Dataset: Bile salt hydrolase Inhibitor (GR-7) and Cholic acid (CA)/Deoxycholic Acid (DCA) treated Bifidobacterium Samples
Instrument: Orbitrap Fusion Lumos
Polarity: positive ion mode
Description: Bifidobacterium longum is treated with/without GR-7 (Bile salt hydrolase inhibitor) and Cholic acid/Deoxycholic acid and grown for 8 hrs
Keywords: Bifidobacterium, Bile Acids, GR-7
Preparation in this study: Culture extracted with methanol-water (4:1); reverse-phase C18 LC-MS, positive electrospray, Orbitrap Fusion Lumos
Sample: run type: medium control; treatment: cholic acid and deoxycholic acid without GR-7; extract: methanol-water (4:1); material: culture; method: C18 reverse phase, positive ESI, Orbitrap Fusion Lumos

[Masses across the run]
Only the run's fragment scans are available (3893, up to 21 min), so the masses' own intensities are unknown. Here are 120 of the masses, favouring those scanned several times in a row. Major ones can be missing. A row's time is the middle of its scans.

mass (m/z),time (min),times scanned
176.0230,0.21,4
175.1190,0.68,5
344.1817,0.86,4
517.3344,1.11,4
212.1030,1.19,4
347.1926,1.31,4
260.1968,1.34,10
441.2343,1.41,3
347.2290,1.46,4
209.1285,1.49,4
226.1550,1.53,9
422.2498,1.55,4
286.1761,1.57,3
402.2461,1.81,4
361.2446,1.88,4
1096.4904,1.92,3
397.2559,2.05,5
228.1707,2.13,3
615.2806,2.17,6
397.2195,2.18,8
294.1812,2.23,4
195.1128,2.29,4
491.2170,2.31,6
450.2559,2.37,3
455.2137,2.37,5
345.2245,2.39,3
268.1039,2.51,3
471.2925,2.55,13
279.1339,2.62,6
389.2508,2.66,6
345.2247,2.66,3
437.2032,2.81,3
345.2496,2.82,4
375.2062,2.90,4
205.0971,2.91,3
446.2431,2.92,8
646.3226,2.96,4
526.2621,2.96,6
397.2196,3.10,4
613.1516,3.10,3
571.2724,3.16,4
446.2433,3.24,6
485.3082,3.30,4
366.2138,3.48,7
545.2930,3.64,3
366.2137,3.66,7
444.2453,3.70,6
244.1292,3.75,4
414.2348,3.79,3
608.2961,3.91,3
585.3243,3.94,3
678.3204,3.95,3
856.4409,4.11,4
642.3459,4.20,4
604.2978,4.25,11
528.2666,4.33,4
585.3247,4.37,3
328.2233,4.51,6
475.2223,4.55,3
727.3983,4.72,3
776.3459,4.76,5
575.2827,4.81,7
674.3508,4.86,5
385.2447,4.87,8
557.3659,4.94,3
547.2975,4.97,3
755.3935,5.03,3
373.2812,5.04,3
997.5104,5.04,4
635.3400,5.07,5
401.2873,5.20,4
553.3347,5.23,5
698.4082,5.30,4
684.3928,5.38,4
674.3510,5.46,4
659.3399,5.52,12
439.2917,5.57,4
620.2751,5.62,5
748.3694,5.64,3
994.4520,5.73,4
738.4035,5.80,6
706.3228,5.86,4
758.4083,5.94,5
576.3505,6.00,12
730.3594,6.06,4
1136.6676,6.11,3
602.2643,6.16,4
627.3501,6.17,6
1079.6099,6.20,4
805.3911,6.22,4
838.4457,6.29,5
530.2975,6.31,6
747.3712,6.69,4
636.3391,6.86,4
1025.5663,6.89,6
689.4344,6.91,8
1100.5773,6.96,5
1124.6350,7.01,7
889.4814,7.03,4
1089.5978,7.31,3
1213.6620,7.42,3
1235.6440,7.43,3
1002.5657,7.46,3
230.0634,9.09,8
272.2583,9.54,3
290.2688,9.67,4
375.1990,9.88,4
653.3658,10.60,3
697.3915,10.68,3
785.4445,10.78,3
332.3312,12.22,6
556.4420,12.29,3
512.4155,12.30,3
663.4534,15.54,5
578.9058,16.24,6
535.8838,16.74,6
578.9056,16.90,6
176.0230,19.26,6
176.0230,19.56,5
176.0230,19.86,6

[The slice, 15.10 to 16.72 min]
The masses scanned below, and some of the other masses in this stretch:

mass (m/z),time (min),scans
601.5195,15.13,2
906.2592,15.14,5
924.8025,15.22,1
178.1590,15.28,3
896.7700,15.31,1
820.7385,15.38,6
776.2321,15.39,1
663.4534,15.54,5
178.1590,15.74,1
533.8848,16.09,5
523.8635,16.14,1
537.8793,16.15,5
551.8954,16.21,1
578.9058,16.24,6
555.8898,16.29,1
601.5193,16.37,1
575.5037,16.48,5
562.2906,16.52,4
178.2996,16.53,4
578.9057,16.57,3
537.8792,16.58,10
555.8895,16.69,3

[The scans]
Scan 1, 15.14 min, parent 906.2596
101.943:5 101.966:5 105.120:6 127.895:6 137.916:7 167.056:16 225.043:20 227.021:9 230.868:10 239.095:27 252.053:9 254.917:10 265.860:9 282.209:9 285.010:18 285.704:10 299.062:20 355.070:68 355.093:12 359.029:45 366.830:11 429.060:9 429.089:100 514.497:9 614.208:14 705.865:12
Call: Reads as siloxane background ion. A better scan would help confirm this. Estimated probability 0.93.

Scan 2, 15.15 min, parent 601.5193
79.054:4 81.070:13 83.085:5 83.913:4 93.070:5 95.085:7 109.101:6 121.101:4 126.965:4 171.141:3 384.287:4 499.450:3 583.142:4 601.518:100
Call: The ion is C39H69O4+. Estimated probability 0.91.
Peaks: 79.054 C6H7+; 81.070 C6H9+; 83.085 C6H11+; 93.070 C7H9+; 95.085 C7H11+; 109.101 C8H13+; 121.101 C9H13+; 499.450 C34H59O2+; 601.518 C39H69O4+ precursor

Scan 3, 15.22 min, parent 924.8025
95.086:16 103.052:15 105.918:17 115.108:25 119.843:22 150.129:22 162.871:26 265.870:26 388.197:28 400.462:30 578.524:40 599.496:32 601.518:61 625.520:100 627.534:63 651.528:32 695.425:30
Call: Level 3: TG 56:6 | C59H102O6 | [M+NH4]+. Sum composition; the individual chains are not resolved.
Peaks: 95.086 C7H11+; 601.518 C39H69O4+; 625.520 C41H69O4+; 627.534 C41H71O4+

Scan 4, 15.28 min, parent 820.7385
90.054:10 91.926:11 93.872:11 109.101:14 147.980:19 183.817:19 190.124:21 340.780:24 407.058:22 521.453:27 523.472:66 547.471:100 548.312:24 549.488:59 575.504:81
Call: The ion is C51H98NO6+. Estimated probability 1.00. Likely class: Glycerolipids.
Peaks: 109.101 C8H13+; 523.472 C33H63O4+; 547.471 C35H63O4+; 549.488 C35H65O4+; 575.504 C37H67O4+

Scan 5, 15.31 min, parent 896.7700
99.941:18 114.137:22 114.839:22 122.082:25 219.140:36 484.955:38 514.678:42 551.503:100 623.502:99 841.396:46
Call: Lipid: TG 54:6 (C57H98O6, [M+NH4]+).
Peaks: 551.503 C35H67O4+; 623.502 C41H67O4+

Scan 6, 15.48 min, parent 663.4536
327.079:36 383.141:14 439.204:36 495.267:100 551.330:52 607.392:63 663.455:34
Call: [M+H]+, C42H63O4P, CC(C)(C)c1cc(C(C)(C)C)ccc1OP(=O)(Oc1ccc(C(C)(C)C)cc1C(C)(C)C)Oc1ccc(C(C)(C)C)cc1C(C)(C)C, Tris(2,4-di-tert-butylphenyl)phosphate [level 2] Regioisomers cannot be ruled out by MS2. Belongs to Organic phosphoric acids and derivatives.
Peaks: 495.267 C30H40O4P+; 663.455 C42H64O4P+ precursor

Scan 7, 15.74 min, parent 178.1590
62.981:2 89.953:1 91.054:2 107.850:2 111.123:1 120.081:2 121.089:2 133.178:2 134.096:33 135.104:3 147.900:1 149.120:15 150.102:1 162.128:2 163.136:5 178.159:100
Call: Ion C12H20N+, likely [M+H]+ of C12H19N; structure open. Estimated probability 0.75.
Peaks: 91.054 C7H7+ (loss of C5H13N); 120.081 C8H10N+ (loss of C4H10); 134.096 C9H12N+ (loss of C3H8); 149.120 C10H15N+•; 162.128 C11H16N+ (loss of CH4); 163.136 C11H17N+•; 178.159 C12H20N+ precursor

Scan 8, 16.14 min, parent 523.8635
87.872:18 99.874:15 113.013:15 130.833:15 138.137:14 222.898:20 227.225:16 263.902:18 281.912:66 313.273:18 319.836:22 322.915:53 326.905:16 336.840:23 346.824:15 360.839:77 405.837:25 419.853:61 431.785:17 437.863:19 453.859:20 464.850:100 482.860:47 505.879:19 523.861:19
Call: Reads as inorganic or metal-containing ion. Estimated probability 0.80.

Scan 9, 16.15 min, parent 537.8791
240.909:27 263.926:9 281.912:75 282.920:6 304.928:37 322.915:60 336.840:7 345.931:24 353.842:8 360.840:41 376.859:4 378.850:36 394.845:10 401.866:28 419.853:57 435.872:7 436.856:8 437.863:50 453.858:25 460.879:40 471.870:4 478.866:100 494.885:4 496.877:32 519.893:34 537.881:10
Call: Reads as inorganic or metal-containing ion. Estimated probability 0.80.

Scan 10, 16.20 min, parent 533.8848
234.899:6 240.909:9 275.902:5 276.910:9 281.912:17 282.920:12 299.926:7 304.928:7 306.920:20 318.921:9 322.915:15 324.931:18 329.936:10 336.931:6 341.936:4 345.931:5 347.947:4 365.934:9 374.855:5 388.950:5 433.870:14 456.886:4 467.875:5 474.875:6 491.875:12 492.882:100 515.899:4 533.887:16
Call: Reads as inorganic or metal-containing ion. Estimated probability 0.80.

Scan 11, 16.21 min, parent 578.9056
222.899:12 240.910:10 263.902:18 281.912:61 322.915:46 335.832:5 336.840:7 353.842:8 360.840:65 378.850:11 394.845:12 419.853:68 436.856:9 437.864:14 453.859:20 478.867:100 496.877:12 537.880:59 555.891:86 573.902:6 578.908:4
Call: Reads as inorganic or metal-containing ion. Estimated probability 0.80.

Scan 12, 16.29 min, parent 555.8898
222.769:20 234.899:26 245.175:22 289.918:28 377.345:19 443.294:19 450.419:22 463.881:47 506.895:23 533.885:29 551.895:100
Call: Reads as inorganic or metal-containing ion. Estimated probability 0.65.

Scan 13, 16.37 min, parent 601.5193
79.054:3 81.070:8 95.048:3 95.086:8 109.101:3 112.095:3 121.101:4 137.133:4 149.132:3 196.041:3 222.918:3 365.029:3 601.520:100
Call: Best ion formula, uncertain: C39H69O4+. Estimated probability 0.51.
Peaks: 79.054 C6H7+; 81.070 C6H9+; 95.086 C7H11+; 109.101 C8H13+; 121.101 C9H13+; 137.133 C10H17+; 149.132 C11H17+; 601.520 C39H69O4+ precursor

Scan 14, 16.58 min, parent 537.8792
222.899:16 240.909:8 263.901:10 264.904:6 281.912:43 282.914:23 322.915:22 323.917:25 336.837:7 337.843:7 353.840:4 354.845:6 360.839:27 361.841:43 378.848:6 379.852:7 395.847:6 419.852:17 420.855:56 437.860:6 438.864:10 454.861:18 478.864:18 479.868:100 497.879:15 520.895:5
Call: Reads as inorganic or metal-containing ion. Estimated probability 0.80.

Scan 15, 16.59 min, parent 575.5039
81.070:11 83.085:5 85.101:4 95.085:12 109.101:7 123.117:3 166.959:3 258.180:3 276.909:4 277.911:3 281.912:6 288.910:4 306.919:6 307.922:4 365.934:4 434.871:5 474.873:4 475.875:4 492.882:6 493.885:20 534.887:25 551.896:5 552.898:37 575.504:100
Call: Reads as inorganic or metal-containing ion. Estimated probability 0.80.

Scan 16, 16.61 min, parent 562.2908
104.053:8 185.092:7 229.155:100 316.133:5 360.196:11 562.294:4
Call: Ion C24H44N5O8S+, likely [M+H]+ of C24H43N5O8S; structure open. A better scan would help confirm this. Estimated probability 0.85.
Peaks: 104.053 C4H10NS+; 185.092 C8H13N2O3+; 229.155 C11H21N2O3+; 316.133 C13H22N3O4S+; 562.294 C24H44N5O8S+ precursor

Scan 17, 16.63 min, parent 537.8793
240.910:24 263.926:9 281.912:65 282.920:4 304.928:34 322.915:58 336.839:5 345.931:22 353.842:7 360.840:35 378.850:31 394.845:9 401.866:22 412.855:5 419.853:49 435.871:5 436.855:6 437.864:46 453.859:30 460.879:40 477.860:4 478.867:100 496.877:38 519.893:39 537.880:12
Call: Reads as inorganic or metal-containing ion. Estimated probability 0.80.

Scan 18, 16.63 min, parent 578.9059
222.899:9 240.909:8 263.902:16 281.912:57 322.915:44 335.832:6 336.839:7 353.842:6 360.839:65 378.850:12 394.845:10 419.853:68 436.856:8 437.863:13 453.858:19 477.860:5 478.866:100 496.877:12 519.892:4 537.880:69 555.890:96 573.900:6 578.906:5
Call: Reads as inorganic or metal-containing ion. Estimated probability 0.80.

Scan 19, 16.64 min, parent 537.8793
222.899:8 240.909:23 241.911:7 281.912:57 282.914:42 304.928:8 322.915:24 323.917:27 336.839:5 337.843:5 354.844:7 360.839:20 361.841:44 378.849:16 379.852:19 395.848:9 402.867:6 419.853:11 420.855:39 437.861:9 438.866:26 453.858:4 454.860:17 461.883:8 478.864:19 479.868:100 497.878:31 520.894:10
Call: Reads as inorganic or metal-containing ion. Estimated probability 0.80.

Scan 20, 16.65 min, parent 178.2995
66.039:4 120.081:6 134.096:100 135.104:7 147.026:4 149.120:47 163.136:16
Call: No confident match or formula.

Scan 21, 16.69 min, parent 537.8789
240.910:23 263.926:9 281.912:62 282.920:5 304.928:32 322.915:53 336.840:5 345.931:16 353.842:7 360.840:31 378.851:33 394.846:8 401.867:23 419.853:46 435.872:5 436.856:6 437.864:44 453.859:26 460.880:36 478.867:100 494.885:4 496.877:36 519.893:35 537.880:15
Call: Reads as inorganic or metal-containing ion. Estimated probability 0.80.

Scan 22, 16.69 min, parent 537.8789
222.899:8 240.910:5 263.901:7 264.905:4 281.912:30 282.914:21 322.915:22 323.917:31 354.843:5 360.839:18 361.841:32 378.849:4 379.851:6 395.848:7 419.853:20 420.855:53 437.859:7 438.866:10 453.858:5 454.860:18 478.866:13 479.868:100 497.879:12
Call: Reads as inorganic or metal-containing ion. Estimated probability 0.80.

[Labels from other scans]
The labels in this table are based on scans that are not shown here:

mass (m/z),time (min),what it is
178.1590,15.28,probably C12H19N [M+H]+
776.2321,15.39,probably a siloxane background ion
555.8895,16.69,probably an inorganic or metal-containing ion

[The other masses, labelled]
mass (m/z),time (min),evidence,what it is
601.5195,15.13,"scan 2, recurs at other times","C39H69O4+ (perhaps background, or a peak's tail)"
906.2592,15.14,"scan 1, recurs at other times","probably a siloxane background ion (perhaps background, or a peak's tail)"
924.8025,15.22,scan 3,"TG 56:6, C59H102O6 [M+NH4]+"
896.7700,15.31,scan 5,"TG 54:6, C57H98O6 [M+NH4]+"
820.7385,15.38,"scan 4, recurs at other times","C51H98NO6+ (perhaps background, or a peak's tail)"
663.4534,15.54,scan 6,"putatively Tris(2,4-di-tert-butylphenyl)phosphate, C42H63O4P [M+H]+, usually a lab contaminant"
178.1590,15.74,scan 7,probably C12H19N [M+H]+
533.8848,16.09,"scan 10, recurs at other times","probably an inorganic or metal-containing ion (perhaps background, or a peak's tail)"
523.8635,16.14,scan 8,probably an inorganic or metal-containing ion
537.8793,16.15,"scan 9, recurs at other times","probably an inorganic or metal-containing ion (perhaps background, or a peak's tail)"
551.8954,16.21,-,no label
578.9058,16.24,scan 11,probably an inorganic or metal-containing ion
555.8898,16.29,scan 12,probably an inorganic or metal-containing ion
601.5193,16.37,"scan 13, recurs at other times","tentatively C39H69O4+ (perhaps background, or a peak's tail)"
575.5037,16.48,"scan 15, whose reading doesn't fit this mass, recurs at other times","no label (perhaps background, or a peak's tail)"
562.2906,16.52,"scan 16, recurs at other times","probably C24H43N5O8S [M+H]+ (perhaps background, or a peak's tail)"
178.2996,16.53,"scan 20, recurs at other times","no label (perhaps background, or a peak's tail)"
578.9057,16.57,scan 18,probably an inorganic or metal-containing ion
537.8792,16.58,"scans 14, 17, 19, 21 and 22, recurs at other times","probably an inorganic or metal-containing ion (perhaps background, or a peak's tail)"